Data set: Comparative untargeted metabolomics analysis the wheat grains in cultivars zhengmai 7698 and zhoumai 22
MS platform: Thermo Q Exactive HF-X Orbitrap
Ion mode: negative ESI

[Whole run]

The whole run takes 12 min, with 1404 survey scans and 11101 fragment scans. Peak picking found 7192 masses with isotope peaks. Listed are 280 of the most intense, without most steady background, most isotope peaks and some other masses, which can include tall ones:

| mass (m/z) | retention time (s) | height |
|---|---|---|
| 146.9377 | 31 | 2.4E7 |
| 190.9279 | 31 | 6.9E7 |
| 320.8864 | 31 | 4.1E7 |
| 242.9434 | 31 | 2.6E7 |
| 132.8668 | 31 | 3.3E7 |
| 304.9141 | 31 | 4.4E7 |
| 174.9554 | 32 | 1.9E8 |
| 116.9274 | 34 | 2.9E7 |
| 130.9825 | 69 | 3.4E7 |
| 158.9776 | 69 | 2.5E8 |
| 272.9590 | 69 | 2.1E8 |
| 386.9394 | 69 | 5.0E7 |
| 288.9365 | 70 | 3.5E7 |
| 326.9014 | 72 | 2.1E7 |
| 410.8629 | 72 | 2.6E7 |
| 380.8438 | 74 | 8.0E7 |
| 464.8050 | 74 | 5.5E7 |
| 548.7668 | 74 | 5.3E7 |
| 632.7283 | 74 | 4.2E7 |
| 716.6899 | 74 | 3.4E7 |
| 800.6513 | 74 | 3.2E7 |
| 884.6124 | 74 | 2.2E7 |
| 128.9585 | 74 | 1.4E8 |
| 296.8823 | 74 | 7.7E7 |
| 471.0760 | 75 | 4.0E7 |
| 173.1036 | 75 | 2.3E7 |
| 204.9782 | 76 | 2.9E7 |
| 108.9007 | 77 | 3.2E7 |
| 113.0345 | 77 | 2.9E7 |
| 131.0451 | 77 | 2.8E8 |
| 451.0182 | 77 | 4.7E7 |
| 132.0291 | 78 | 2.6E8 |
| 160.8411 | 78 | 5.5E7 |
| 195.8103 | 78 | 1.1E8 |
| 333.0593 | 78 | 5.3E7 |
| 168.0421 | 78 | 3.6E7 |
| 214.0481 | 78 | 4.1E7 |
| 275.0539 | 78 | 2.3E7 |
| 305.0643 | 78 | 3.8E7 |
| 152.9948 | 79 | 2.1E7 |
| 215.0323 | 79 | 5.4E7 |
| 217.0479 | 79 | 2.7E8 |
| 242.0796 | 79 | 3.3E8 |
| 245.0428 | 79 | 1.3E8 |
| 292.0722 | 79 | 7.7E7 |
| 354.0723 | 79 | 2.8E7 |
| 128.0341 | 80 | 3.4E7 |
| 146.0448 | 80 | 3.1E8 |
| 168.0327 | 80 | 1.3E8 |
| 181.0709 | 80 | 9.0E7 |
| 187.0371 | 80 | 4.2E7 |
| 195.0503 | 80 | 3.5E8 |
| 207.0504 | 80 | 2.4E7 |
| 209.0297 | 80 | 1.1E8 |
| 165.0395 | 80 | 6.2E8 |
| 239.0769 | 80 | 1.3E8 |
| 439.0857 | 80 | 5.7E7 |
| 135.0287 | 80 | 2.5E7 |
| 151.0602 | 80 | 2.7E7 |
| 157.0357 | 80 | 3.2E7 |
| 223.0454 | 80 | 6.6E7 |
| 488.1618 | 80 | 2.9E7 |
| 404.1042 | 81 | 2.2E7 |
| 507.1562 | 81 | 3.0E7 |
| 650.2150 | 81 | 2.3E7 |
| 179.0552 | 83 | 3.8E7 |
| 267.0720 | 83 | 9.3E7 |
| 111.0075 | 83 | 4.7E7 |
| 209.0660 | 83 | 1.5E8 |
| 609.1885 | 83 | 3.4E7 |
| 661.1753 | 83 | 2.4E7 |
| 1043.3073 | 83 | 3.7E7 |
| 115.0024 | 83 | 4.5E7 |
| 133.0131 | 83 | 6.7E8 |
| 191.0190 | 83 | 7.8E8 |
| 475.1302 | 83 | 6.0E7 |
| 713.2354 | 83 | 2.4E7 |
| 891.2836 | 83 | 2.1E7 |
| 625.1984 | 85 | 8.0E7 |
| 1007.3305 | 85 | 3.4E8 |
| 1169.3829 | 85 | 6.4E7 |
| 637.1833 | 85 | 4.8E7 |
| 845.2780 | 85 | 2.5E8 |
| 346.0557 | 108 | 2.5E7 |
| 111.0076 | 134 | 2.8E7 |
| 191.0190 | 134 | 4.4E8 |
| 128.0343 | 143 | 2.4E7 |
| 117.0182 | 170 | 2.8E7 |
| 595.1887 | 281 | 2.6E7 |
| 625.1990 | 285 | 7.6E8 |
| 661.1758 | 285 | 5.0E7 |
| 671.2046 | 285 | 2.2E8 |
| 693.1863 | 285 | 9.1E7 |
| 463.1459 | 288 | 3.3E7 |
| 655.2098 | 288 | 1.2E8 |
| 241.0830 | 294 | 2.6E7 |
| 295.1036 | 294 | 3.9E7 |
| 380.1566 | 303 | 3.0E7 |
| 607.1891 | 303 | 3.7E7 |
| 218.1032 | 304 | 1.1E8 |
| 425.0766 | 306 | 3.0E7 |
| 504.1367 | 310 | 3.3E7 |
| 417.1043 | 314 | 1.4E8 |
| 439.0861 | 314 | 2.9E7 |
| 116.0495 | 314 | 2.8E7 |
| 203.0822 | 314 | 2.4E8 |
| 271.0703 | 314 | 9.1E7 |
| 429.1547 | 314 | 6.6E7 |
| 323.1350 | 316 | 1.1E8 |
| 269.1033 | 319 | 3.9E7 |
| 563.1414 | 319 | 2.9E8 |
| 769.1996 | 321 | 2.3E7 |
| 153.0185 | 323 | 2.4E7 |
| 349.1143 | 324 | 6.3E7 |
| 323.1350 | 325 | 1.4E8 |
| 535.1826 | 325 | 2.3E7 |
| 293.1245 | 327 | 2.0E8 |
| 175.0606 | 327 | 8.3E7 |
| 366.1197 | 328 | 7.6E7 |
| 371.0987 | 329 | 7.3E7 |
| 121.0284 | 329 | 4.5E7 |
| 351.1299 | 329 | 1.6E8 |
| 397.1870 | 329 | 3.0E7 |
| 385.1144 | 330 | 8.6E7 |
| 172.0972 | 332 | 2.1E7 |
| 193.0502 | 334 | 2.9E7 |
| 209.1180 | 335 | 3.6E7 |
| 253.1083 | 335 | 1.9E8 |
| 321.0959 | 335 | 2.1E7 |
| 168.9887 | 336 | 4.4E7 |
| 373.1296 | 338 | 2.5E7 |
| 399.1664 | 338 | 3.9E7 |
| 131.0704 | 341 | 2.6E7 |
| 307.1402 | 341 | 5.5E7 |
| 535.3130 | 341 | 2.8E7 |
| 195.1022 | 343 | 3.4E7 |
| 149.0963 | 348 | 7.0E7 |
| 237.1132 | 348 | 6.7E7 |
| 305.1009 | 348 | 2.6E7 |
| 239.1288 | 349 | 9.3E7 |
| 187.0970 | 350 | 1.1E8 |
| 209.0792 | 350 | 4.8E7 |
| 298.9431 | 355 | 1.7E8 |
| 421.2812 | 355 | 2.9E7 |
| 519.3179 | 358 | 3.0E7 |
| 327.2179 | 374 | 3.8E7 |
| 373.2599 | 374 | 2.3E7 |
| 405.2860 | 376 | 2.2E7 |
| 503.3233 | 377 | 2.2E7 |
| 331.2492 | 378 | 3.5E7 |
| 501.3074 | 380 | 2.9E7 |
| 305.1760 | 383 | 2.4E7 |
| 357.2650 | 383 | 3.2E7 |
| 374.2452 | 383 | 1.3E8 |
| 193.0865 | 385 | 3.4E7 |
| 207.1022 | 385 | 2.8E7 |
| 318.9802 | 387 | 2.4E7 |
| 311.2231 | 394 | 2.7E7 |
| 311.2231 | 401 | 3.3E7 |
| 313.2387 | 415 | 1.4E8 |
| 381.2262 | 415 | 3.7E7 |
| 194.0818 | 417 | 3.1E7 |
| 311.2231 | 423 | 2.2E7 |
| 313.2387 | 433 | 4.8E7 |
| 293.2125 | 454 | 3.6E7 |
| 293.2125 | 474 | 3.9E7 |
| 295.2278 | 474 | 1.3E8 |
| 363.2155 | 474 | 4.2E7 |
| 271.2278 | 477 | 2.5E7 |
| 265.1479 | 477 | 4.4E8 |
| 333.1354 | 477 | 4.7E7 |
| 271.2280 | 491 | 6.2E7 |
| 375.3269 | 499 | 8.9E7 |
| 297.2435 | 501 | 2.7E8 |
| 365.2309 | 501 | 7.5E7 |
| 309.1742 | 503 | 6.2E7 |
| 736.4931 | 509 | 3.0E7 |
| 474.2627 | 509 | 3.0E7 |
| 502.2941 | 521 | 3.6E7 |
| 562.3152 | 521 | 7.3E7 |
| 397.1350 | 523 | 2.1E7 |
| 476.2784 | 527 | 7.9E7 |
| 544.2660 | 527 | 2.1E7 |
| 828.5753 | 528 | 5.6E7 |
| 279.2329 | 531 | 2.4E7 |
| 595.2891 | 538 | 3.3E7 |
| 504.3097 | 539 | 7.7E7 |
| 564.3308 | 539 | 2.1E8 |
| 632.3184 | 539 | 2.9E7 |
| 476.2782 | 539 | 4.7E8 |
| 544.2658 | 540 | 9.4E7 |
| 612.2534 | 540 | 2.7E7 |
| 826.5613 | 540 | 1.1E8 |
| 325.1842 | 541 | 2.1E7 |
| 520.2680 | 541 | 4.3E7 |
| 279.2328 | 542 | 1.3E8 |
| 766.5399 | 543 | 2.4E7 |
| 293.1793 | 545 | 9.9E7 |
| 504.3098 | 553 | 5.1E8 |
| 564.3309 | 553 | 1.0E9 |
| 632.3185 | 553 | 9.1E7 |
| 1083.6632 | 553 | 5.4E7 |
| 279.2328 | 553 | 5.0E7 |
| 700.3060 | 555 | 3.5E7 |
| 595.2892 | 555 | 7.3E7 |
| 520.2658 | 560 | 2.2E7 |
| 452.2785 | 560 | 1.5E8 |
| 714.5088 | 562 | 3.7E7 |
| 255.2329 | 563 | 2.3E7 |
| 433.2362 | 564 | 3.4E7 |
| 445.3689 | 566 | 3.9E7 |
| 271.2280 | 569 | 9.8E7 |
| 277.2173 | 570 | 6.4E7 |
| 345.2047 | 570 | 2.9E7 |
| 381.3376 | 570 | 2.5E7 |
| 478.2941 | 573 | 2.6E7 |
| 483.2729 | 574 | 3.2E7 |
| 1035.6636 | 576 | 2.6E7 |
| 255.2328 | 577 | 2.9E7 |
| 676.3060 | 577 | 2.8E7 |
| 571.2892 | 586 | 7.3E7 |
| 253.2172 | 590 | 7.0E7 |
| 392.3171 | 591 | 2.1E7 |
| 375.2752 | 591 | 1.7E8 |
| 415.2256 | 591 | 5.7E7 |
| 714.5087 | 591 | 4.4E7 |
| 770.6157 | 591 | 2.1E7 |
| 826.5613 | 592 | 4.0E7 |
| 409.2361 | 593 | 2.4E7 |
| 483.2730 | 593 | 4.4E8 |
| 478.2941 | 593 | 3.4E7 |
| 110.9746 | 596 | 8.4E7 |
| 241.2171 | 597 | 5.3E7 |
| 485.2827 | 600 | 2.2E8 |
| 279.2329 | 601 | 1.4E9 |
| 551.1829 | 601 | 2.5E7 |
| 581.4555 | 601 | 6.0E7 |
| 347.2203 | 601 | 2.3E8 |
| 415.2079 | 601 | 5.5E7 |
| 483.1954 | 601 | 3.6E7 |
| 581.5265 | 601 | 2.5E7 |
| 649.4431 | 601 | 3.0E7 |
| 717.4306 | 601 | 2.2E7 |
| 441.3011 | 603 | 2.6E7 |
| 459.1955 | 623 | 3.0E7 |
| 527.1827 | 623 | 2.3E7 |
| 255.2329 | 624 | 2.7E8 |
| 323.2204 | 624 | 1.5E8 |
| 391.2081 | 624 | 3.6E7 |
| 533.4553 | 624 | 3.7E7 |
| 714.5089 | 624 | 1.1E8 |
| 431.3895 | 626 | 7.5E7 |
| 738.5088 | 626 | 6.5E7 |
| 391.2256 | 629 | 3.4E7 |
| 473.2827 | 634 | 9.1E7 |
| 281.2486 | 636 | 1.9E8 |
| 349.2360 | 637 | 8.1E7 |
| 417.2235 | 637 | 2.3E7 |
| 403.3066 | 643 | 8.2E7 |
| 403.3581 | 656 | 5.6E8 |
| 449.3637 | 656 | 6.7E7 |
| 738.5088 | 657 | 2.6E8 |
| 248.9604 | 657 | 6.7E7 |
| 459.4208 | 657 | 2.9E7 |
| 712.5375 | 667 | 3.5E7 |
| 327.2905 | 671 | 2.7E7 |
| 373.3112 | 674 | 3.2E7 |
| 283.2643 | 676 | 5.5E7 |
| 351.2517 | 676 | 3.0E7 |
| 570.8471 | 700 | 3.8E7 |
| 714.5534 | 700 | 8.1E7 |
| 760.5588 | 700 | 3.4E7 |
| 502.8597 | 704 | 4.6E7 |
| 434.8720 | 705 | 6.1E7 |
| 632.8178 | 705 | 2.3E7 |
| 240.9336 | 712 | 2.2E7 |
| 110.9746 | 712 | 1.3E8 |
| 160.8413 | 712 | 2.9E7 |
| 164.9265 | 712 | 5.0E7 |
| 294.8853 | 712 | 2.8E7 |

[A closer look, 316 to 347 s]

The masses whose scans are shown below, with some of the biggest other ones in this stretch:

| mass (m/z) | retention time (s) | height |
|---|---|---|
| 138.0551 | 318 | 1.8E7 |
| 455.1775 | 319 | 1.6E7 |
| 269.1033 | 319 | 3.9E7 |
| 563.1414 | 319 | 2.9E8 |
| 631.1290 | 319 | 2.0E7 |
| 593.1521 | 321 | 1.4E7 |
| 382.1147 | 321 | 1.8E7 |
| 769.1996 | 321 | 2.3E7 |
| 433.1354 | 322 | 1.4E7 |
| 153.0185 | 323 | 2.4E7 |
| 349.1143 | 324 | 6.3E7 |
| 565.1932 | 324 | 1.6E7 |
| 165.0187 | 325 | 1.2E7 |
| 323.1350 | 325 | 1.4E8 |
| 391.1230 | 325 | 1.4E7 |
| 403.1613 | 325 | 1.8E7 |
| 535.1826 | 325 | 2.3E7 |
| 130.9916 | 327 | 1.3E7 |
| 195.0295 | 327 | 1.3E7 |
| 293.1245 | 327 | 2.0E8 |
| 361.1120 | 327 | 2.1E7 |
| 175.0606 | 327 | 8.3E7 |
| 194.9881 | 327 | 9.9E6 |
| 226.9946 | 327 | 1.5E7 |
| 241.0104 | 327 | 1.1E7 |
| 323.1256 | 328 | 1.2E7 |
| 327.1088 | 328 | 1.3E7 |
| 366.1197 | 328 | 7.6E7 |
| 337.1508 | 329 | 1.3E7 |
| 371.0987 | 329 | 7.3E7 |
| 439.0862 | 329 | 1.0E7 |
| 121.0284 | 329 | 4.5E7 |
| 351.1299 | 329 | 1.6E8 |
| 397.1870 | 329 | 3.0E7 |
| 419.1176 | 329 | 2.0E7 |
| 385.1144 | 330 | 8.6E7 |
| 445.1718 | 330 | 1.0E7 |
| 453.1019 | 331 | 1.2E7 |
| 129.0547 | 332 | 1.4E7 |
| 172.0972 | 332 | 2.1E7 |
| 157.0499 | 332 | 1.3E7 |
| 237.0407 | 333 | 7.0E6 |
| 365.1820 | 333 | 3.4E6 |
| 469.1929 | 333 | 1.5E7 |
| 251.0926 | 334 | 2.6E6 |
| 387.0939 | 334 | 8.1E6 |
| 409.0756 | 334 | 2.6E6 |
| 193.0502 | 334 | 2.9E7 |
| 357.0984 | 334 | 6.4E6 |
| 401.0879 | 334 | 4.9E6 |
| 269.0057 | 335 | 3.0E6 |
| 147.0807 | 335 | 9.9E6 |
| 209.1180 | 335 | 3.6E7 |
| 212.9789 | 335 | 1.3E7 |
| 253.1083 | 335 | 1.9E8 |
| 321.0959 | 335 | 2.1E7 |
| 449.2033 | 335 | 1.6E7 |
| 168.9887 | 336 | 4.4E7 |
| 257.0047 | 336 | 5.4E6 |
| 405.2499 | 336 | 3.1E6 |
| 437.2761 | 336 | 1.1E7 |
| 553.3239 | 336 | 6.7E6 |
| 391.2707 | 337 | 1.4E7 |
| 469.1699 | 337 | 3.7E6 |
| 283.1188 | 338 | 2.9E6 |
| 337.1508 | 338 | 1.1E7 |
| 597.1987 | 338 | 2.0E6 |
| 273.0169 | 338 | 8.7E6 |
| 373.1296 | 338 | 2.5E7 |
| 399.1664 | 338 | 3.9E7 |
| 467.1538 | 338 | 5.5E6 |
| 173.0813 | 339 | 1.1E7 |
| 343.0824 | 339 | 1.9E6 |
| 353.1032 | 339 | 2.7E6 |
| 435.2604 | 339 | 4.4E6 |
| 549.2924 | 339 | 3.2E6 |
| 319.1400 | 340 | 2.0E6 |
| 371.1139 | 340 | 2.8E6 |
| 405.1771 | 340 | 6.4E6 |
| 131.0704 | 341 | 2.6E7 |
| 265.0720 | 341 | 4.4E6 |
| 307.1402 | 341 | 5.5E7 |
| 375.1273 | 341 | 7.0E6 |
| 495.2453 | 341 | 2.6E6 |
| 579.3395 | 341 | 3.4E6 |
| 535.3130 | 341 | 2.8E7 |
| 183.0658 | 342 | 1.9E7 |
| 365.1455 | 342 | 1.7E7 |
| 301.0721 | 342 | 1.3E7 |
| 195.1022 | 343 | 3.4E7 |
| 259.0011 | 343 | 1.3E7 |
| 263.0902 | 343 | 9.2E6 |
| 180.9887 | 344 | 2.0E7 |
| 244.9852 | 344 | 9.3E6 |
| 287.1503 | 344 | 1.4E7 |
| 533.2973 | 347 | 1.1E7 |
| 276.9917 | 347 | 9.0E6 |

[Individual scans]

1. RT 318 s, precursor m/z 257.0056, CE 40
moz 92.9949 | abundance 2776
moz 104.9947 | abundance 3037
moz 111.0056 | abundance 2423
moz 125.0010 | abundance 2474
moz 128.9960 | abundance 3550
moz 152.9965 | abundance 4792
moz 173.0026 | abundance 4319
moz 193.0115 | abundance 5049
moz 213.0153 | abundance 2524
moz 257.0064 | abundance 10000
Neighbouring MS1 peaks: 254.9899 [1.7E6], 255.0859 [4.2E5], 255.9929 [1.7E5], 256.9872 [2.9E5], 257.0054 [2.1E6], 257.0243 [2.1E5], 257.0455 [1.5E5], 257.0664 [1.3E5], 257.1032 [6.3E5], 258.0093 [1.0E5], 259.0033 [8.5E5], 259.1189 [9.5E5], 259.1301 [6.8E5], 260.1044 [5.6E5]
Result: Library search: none. No confident formula.

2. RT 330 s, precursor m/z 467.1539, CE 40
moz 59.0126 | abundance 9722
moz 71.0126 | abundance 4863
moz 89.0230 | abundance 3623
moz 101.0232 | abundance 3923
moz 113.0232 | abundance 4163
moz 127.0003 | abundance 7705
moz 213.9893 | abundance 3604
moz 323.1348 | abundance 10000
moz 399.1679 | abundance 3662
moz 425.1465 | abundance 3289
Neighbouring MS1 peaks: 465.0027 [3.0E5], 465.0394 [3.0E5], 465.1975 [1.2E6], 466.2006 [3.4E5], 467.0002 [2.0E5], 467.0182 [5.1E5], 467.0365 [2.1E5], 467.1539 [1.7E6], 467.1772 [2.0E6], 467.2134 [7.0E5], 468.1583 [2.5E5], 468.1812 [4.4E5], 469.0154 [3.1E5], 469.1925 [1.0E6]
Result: Tentative composition C20H28NaO11-. This ion alone may not settle the call. The spectrum may be mixed.
Fragment ions: 127.0003 C3H4NaO4- | 113.0232 C5H5O3- | 101.0232 C4H5O3- | 89.0230 C3H5O3- | 71.0126 C3H3O2- | 59.0126 C2H3O2-

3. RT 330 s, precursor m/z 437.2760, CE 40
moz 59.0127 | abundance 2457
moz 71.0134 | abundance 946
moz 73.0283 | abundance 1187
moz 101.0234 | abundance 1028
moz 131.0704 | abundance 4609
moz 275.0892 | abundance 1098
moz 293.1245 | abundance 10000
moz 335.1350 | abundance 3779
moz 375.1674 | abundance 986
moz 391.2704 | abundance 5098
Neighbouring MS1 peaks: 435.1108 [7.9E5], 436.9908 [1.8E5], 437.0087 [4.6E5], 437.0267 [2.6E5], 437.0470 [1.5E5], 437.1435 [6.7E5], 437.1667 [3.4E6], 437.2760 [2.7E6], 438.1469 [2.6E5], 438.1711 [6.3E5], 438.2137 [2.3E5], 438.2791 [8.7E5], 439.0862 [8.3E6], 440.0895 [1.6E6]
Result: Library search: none. No confident formula. The spectrum may be mixed.

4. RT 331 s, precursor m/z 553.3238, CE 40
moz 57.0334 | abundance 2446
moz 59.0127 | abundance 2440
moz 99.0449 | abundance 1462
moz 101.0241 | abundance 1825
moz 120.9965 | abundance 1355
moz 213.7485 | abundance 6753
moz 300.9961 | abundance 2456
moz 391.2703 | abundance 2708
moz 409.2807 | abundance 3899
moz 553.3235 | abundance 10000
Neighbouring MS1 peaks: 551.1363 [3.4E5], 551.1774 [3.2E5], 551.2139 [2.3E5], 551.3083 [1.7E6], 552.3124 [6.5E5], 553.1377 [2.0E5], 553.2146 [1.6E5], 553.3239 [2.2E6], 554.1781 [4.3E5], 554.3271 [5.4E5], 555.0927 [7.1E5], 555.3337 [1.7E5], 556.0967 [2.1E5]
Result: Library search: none. No confident formula.

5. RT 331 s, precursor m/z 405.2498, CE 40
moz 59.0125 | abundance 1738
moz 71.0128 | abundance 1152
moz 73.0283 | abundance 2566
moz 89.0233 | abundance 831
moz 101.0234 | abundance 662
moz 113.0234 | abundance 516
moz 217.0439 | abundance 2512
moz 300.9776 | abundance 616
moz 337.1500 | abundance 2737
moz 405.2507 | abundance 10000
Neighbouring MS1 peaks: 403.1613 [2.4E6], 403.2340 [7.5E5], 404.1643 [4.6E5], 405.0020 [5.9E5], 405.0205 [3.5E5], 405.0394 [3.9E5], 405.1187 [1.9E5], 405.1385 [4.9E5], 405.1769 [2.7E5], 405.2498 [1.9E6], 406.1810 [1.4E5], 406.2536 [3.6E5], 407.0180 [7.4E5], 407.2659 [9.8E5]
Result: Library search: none. No confident formula. The spectrum may be mixed.

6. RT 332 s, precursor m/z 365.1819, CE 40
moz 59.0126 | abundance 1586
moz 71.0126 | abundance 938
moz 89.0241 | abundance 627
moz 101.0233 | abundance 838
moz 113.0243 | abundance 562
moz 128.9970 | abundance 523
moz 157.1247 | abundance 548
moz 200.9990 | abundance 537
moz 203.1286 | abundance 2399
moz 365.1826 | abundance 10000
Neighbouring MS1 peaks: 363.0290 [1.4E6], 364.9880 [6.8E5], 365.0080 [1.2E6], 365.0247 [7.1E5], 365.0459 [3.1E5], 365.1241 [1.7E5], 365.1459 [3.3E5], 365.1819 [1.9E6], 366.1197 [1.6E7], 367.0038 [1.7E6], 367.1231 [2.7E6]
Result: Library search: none. No confident formula. Mass differences fit C6H10O5 to 203.1286. The spectrum may be mixed.

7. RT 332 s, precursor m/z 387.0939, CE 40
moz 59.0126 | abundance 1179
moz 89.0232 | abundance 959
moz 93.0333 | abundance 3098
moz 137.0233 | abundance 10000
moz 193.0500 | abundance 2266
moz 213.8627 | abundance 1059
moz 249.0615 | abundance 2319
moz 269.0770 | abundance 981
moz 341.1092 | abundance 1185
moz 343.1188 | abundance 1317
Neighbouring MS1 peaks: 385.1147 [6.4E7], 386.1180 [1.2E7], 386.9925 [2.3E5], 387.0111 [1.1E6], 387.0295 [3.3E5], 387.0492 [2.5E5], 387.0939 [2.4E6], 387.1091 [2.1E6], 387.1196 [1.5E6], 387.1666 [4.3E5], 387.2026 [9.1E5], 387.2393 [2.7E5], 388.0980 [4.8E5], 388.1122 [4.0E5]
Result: Ion formula C16H19O11-; adduct and structure open. This scan alone may not settle the call. The spectrum may be mixed.
Fragment ions: 193.0500 C10H9O4- (C6H10O7 lost) | 137.0233 C7H5O3- | 93.0333 C6H5O- | 89.0232 C3H5O3- | 59.0126 C2H3O2-

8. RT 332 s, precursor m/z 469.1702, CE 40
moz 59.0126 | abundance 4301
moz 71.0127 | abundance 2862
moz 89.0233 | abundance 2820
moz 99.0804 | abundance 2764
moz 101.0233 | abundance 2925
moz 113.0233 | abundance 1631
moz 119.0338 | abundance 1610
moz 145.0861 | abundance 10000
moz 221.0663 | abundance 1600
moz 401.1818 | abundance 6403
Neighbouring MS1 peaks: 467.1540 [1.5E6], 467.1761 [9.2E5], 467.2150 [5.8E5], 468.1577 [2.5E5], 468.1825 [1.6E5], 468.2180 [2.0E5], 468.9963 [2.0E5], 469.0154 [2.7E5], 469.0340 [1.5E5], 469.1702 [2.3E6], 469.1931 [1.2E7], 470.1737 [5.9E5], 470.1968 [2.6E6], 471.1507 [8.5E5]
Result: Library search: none. No confident formula. The spectrum may be mixed.

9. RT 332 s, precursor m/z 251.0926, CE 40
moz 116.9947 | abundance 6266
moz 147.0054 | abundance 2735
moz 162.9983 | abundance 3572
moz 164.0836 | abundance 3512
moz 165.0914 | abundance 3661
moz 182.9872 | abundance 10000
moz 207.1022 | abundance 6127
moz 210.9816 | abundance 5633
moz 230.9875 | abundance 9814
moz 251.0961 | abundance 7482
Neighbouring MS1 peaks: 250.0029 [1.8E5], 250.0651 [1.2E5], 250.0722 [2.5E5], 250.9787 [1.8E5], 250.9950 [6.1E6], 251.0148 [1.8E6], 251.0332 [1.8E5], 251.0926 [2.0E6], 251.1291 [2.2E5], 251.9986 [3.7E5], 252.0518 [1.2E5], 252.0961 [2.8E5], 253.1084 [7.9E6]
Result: Tentative composition C13H15O5-. The spectrum may be mixed.

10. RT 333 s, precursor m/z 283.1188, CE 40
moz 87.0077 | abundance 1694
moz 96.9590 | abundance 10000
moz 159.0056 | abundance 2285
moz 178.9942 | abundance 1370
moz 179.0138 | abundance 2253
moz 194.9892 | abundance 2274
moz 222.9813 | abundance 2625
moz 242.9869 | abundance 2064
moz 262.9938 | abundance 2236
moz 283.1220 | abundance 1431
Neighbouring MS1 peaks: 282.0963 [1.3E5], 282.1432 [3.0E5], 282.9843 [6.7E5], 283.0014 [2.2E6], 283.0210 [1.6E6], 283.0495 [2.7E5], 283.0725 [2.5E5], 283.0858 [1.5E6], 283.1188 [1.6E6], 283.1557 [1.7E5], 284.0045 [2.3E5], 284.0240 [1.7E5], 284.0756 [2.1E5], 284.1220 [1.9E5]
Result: Tentative composition C14H19O6-. This scan alone may not settle the call. Some main peaks are unassigned, so the spectrum may be mixed. The spectrum may be mixed.

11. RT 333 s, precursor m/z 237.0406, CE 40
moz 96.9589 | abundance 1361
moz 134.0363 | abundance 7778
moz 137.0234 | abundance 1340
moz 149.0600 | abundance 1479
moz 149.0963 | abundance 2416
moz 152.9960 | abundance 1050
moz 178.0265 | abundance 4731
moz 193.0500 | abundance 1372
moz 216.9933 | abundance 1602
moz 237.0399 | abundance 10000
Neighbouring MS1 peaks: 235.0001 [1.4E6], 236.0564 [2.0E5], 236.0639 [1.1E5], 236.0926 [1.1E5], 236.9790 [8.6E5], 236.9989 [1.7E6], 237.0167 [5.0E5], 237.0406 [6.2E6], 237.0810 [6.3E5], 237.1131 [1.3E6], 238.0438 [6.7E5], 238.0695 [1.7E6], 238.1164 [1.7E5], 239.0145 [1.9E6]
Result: Ion C11H9O6-, likely [M-H]- of C11H10O6; structure open.
Fragment ions: 237.0399 C11H9O6- (precursor) | 193.0500 C10H9O4- (CO2 lost) | 178.0265 C9H6O4-• | 149.0600 C9H9O2- (C2O4 lost) | 137.0234 C7H5O3- (C4H4O3 lost) | 134.0363 C8H6O2-•

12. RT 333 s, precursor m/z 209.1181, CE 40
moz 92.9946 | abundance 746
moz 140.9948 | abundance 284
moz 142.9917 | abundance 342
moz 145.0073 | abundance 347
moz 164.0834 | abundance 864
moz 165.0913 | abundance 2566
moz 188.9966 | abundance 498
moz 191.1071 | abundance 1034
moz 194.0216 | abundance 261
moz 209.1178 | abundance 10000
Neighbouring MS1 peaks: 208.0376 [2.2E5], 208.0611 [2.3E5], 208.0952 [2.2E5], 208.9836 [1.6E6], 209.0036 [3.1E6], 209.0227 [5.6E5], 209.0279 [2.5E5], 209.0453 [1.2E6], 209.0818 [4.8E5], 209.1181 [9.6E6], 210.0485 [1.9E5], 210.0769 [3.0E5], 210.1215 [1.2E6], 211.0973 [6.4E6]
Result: Ion C12H17O3-, likely [M-H]- of C12H18O3; structure open.
Fragment ions: 209.1178 C12H17O3- (precursor) | 191.1071 C12H15O2- (H2O lost) | 165.0913 C10H13O2- (C2H4O lost) | 164.0834 C10H12O2-•

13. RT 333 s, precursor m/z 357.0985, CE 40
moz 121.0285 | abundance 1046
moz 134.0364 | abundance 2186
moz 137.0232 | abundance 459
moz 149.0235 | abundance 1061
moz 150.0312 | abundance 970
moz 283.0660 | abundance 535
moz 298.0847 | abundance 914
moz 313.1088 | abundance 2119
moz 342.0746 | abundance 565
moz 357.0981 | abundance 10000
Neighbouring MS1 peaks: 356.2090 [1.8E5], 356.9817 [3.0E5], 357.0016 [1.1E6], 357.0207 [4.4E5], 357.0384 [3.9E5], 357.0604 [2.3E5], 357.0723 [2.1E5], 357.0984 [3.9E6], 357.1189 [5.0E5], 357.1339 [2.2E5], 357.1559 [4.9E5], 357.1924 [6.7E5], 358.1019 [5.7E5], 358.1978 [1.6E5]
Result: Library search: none. No confident formula. The spectrum may be mixed.

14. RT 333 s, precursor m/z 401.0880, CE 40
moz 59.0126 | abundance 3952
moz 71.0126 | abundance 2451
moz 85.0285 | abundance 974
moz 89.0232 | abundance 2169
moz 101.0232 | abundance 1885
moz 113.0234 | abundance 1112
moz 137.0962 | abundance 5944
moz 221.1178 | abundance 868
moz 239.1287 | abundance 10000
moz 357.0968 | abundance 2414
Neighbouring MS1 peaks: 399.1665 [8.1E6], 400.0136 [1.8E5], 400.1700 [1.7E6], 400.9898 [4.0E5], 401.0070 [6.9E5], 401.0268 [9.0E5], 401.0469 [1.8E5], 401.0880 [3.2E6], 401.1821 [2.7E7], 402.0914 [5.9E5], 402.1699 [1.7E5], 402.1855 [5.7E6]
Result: Ion C20H17O9-, likely [M-H]- of C20H18O9; structure open. The spectrum may be mixed.

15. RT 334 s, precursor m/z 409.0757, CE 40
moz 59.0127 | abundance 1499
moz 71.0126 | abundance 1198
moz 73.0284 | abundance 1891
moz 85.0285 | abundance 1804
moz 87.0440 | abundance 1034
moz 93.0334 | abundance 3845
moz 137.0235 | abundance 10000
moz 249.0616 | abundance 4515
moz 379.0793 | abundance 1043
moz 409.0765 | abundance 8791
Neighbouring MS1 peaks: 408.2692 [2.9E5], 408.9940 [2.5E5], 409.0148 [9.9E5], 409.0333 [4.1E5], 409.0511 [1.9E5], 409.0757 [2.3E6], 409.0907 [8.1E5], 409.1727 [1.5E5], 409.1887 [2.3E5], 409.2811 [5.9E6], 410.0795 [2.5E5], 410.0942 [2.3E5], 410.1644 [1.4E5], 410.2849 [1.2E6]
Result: Ion formula C16H18NaO11-; adduct and structure open. This ion alone may not settle the call.
Fragment ions: 409.0765 C16H18NaO11- (precursor) | 137.0235 C7H5O3- | 93.0334 C6H5O- | 87.0440 C4H7O2- | 85.0285 C4H5O2- | 73.0284 C3H5O2- | 71.0126 C3H3O2- | 59.0127 C2H3O2-

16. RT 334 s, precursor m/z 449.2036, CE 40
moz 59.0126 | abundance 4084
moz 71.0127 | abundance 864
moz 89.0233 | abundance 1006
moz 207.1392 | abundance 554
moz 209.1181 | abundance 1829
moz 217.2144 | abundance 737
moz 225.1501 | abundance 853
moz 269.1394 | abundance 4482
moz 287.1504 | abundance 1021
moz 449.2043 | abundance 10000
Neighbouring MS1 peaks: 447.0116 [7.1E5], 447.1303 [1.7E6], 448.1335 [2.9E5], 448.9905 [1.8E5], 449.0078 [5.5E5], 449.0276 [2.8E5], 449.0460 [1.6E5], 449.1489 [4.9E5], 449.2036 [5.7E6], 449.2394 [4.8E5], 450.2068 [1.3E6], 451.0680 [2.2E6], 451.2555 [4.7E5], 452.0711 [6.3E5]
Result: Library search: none. No confident formula. Mass differences fit C6H12O6 to 269.1394.

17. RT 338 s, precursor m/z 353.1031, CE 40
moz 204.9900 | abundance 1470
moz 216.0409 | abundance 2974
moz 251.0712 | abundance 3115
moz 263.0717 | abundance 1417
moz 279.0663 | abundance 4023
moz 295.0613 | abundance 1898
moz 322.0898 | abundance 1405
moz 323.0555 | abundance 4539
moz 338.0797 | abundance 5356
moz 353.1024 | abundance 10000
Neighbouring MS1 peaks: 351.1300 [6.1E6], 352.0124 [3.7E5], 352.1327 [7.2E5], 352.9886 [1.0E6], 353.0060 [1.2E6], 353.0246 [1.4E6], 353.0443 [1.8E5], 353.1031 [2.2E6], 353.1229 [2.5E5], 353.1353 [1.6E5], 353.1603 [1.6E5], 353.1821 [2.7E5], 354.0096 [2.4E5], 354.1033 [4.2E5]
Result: Ion formula C20H17O6-; adduct and structure open. The spectrum may be mixed.

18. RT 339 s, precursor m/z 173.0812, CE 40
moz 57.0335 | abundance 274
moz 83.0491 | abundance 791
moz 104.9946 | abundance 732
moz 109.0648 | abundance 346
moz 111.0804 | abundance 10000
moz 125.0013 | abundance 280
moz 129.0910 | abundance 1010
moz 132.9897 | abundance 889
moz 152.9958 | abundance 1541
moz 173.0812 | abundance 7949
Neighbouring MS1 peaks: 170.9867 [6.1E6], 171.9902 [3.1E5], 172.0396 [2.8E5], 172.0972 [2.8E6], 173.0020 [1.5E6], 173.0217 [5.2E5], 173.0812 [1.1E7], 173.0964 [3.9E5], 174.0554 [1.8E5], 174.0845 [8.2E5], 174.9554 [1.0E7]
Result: Ion C8H13O4-, likely [M-H]- of C8H14O4; structure open. Likely class: Fatty Acyls.
Fragment ions: 173.0812 C8H13O4- (precursor) | 129.0910 C7H13O2- (CO2 lost) | 111.0804 C7H11O- (CH2O3 lost) | 83.0491 C5H7O- (C3H6O3 lost)
Ranked candidates for C8H14O4 [M-H]-: 43% Suberic acid, O=C(O)CCCCCCC(=O)O | 57% not listed

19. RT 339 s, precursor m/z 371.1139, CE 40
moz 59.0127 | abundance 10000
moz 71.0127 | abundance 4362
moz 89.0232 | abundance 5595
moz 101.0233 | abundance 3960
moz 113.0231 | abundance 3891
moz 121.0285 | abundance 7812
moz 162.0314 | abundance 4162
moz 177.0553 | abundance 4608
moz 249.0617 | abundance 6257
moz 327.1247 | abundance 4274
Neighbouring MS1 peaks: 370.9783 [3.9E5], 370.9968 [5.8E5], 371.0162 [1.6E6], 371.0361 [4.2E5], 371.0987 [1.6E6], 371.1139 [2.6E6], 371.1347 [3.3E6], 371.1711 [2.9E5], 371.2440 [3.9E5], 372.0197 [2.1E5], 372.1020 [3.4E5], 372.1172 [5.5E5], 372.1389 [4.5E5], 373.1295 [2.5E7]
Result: Ion formula C20H19O7-; adduct and structure open. This ion alone may not settle the call.
Fragment ions: 177.0553 C10H9O3- (C10H10O4 lost) | 162.0314 C9H6O3-• | 121.0285 C7H5O2- | 113.0231 C5H5O3- | 101.0233 C4H5O3- | 89.0232 C3H5O3- | 71.0127 C3H3O2- | 59.0127 C2H3O2-

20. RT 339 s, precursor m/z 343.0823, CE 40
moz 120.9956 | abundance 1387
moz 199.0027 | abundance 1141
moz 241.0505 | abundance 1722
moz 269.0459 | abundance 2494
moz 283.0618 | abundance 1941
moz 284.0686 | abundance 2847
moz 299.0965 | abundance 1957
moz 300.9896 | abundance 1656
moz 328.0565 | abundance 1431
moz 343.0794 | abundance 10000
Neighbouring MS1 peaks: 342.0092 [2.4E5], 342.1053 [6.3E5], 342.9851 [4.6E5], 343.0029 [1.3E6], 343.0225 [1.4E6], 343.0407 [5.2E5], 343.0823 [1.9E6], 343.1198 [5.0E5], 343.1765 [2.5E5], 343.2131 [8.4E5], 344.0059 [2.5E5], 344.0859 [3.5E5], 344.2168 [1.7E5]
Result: Tentative composition C18H15O7-. The spectrum may be mixed.

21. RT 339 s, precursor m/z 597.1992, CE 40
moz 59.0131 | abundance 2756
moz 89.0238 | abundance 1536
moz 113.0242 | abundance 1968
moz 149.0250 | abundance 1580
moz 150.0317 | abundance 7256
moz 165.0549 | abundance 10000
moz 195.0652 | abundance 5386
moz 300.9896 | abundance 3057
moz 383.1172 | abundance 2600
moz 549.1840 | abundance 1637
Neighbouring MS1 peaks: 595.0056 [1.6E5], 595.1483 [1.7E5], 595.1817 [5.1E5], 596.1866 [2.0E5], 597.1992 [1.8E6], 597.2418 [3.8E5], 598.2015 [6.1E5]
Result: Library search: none. No confident formula.

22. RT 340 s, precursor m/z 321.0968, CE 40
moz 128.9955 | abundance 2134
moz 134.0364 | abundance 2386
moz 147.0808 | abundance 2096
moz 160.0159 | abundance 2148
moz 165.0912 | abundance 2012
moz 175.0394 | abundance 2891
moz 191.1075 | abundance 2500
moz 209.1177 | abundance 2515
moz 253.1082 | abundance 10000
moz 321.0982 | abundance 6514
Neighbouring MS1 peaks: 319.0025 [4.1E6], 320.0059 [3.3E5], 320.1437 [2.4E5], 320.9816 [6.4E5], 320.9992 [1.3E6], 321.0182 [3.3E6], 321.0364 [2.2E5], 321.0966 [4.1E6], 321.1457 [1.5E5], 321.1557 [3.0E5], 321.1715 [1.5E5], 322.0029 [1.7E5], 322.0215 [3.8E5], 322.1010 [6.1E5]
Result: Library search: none. No confident formula. The spectrum may be mixed.

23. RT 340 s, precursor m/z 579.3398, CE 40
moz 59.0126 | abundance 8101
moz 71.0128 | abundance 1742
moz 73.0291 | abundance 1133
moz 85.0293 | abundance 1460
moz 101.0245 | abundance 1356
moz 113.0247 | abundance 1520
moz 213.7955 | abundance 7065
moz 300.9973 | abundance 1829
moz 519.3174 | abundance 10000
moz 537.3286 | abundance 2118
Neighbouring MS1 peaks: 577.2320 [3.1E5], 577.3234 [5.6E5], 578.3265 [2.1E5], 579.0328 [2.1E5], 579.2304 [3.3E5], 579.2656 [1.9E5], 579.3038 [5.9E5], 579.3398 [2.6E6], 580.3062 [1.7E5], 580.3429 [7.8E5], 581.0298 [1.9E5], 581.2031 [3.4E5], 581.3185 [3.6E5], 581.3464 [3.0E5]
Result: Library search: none. No confident formula.

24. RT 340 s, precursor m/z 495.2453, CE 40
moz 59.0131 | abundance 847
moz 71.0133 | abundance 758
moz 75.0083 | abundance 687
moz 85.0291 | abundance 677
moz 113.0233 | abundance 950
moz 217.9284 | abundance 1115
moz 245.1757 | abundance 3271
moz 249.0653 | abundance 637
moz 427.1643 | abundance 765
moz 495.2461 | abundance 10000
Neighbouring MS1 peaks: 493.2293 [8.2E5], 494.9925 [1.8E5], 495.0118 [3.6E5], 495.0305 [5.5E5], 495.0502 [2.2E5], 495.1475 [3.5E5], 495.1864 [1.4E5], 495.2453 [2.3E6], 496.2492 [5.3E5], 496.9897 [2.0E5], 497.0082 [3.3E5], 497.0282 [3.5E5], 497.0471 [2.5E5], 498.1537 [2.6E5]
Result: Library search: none. No confident formula.

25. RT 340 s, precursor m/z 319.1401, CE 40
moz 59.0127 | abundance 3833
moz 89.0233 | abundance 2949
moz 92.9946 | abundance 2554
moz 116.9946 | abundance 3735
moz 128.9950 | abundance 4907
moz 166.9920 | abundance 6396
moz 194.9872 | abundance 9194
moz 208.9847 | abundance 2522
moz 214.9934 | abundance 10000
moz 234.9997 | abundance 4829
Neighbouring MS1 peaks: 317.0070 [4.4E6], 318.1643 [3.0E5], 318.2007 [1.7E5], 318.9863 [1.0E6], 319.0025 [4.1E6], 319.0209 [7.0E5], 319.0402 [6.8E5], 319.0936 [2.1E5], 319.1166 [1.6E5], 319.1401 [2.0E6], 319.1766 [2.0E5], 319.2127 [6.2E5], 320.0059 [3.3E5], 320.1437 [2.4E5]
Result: Ion formula C14H23O8-; adduct and structure open. Some main peaks are unassigned, so the spectrum may be mixed. The spectrum may be mixed.

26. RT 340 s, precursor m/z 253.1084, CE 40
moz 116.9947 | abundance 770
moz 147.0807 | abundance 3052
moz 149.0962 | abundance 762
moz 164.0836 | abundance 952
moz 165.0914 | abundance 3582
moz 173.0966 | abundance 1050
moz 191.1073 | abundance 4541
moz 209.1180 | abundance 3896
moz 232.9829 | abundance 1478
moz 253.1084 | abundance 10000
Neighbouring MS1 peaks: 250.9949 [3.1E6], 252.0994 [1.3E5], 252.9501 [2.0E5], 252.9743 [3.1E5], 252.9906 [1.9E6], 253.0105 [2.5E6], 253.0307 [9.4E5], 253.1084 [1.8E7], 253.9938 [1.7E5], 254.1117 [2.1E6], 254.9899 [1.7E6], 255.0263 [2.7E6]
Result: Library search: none. No confident formula. Mass differences fit CO2 to 209.1180.

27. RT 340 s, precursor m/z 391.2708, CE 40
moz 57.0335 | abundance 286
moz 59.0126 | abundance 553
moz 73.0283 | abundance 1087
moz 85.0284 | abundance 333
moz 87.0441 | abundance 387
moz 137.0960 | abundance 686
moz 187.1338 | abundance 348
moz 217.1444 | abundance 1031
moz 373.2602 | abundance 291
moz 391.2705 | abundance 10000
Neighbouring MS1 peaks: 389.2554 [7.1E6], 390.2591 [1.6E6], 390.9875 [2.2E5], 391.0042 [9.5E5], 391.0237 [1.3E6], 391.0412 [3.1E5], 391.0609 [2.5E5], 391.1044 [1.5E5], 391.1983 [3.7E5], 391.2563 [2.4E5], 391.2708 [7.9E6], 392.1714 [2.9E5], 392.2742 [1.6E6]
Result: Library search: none. Candidate ion formulas, none certain: C21H35N4O3-, score 0.17.

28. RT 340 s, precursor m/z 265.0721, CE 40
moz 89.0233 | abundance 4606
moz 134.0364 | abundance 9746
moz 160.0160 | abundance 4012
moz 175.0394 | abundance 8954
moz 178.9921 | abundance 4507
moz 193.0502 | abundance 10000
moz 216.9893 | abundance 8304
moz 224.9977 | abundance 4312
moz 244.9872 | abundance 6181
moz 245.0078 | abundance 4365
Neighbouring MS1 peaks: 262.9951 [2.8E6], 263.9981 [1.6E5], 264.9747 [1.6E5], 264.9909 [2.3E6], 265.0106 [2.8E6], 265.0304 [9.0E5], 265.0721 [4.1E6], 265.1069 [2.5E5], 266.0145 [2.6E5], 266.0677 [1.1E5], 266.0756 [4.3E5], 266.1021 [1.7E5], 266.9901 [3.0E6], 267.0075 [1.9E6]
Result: Ion C13H13O6-, likely [M-H]- of C13H14O6; structure open. The spectrum may be mixed.

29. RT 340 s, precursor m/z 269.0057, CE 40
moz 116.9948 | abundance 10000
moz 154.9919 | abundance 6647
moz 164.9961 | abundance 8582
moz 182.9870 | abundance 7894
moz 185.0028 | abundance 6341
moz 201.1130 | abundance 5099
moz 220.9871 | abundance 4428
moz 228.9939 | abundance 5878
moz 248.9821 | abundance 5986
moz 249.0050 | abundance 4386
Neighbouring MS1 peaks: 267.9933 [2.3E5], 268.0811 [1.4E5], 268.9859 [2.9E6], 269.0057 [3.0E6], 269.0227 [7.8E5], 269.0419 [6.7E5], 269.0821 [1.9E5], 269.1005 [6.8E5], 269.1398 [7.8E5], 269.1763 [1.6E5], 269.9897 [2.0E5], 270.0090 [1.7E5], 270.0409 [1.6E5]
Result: Tentative composition C7H4F7O3-. This scan alone may not settle the call. The spectrum may be mixed.

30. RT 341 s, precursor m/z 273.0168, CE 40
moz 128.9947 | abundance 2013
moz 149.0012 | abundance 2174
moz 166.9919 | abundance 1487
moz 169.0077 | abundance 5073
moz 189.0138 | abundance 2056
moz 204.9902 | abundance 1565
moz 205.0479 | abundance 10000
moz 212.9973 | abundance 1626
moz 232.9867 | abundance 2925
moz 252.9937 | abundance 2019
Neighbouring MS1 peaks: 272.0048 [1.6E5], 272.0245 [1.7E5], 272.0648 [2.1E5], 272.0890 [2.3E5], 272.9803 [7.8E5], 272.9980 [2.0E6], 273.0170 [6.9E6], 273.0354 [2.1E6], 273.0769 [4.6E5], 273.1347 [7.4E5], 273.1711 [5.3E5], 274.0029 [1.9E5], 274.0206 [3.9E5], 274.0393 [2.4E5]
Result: Tentative composition C11H10ClO6-. This ion alone may not settle the call.

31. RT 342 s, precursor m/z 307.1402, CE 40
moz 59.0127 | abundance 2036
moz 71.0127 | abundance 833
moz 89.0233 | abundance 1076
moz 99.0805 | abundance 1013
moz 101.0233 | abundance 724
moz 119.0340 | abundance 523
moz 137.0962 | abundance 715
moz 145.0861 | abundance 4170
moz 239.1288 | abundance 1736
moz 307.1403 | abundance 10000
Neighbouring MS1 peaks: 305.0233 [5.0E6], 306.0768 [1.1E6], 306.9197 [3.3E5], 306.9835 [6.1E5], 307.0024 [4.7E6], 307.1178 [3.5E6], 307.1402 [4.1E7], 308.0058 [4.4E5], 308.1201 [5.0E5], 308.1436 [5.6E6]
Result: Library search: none. No confident formula. Mass differences fit C6H10O5 to 145.0861.

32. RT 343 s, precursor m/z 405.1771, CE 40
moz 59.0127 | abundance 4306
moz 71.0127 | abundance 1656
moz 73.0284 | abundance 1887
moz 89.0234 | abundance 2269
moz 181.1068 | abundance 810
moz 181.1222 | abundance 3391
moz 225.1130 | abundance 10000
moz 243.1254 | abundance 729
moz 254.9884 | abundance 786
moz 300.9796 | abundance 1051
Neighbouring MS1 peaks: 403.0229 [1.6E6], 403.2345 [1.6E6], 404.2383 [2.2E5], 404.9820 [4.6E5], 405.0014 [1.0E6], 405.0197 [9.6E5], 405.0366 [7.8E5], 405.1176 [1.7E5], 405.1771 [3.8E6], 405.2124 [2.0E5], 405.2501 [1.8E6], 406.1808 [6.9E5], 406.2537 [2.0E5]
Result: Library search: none. No confident formula. Mass differences fit C6H12O6 to 225.1130. The spectrum may be mixed.

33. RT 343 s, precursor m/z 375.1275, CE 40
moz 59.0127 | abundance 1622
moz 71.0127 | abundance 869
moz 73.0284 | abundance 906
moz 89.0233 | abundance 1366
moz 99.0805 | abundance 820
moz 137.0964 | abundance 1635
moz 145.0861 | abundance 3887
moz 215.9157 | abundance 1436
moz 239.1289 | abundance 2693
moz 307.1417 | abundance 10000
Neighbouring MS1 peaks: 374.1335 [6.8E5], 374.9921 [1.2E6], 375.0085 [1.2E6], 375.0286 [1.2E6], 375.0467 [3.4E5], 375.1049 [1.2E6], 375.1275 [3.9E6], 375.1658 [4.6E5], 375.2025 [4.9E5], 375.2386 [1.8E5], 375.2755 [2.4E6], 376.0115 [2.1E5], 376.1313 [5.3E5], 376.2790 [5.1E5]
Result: Tentative composition C14H24NaO10-. This ion alone may not settle the call. The spectrum may be mixed.

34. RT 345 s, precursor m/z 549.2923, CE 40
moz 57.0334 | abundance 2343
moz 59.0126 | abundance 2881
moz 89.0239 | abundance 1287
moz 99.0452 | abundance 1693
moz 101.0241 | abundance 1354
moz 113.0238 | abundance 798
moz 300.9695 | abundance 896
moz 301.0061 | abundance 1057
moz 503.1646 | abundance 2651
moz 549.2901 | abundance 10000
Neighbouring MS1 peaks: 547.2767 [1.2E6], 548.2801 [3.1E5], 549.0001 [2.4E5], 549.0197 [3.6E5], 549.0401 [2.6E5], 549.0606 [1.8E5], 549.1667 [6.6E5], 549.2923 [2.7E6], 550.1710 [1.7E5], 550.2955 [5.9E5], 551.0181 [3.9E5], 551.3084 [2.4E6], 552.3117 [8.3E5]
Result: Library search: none. No confident formula.

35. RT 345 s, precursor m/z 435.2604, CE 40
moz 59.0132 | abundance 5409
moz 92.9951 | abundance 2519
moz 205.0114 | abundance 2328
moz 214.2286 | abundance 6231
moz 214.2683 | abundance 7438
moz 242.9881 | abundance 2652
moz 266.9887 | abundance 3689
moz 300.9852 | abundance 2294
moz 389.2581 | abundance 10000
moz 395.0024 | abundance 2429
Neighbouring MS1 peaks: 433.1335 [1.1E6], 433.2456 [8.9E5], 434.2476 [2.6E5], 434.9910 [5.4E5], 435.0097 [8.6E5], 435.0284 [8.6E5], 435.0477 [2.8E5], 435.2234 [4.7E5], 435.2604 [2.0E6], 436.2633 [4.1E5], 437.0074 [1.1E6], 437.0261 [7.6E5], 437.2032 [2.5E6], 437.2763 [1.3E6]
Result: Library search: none. No confident formula. The spectrum may be mixed.

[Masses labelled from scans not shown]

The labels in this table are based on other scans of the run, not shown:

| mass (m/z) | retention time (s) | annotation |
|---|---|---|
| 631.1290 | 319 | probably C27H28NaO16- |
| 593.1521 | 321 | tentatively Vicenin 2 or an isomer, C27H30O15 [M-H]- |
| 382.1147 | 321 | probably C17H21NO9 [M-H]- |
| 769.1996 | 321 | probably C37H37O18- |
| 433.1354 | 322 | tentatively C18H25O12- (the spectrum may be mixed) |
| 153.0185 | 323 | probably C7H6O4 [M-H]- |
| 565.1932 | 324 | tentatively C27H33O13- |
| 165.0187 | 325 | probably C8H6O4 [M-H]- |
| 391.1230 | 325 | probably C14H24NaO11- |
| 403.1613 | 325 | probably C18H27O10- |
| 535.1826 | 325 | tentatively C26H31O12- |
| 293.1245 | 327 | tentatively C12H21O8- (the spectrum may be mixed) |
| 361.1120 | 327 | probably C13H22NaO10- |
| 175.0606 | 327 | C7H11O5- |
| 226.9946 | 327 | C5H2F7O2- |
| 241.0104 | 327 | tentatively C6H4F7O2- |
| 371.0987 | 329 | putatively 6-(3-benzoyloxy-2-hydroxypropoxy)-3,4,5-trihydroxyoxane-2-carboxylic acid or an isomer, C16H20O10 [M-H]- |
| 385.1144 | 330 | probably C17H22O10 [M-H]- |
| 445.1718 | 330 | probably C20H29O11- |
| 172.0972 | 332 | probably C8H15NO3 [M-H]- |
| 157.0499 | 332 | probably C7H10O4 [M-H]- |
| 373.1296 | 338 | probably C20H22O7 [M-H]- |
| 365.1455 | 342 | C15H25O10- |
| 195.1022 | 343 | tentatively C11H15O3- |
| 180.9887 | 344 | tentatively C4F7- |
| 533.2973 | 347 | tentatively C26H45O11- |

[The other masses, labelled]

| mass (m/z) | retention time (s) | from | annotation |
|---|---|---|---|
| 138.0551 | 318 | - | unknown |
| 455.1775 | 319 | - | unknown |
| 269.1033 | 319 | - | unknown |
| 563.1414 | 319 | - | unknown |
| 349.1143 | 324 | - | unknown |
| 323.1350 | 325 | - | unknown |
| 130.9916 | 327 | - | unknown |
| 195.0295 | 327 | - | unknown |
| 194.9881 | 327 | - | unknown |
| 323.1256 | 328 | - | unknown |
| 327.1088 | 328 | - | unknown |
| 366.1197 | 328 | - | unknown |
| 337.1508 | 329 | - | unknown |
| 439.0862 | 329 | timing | probably [M-H+HCOONa]- of the molecule that gives 371.0987 (C16H20O10) |
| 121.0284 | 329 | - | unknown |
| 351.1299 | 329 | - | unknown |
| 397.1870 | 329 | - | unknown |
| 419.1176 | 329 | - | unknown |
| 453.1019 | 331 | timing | probably [M-H+HCOONa]- of the molecule that gives 385.1144 (C17H22O10) |
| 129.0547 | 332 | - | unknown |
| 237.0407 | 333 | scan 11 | probably C11H10O6 [M-H]- |
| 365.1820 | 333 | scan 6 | unknown |
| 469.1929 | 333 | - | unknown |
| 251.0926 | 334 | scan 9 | tentatively C13H15O5- (the spectrum may be mixed) |
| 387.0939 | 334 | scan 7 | probably C16H19O11- (the spectrum may be mixed) |
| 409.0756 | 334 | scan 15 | probably C16H18NaO11- |
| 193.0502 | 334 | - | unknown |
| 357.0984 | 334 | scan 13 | unknown |
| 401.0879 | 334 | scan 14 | probably C20H18O9 [M-H]- (the spectrum may be mixed) |
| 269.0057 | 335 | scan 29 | tentatively C7H4F7O3- (the spectrum may be mixed) |
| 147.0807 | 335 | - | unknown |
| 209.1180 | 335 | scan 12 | probably C12H18O3 [M-H]- |
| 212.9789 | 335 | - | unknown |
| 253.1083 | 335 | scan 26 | unknown |
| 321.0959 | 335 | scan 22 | unknown |
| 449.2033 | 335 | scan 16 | unknown |
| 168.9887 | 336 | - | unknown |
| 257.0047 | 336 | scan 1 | unknown |
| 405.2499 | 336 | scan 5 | unknown |
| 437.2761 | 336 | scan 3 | unknown |
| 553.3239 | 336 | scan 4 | unknown |
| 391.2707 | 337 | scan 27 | unknown |
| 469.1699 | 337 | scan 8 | unknown |
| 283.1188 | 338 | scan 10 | tentatively C14H19O6- (the spectrum may be mixed) |
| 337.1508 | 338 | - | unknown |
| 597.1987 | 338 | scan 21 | unknown |
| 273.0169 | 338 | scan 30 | tentatively C11H10ClO6- |
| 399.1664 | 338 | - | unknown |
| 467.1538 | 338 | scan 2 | tentatively C20H28NaO11- (the spectrum may be mixed) |
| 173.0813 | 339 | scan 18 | probably C8H14O4 [M-H]- |
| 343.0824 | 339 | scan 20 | tentatively C18H15O7- (the spectrum may be mixed) |
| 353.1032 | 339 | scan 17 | probably C20H17O6- (the spectrum may be mixed) |
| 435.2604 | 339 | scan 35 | unknown |
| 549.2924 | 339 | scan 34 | unknown |
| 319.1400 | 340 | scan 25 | probably C14H23O8- (the spectrum may be mixed) |
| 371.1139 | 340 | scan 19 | probably C20H19O7- |
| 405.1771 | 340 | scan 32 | unknown |
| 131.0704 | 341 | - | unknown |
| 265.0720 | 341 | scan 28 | probably C13H14O6 [M-H]- (the spectrum may be mixed) |
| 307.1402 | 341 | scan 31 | unknown |
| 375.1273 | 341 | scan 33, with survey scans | probably an isotope peak of 373.1296, and not the ion that its scan alone suggests |
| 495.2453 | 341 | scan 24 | unknown |
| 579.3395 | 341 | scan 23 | unknown |
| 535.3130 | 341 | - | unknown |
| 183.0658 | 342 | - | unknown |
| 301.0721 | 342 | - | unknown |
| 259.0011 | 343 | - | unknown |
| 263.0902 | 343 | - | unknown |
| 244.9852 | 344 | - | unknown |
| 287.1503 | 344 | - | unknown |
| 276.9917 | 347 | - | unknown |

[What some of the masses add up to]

- At 329 s, 2 masses probably come from one molecule, putatively 6-(3-benzoyloxy-2-hydroxypropoxy)-3,4,5-trihydroxyoxane-2-carboxylic acid or an isomer (C16H20O10): 371.0987 [M-H]- and 439.0862 [M-H+HCOONa]-.
- At 330 s, 2 masses probably come from one molecule, C17H22O10: 385.1144 [M-H]- and 453.1019 [M-H+HCOONa]-.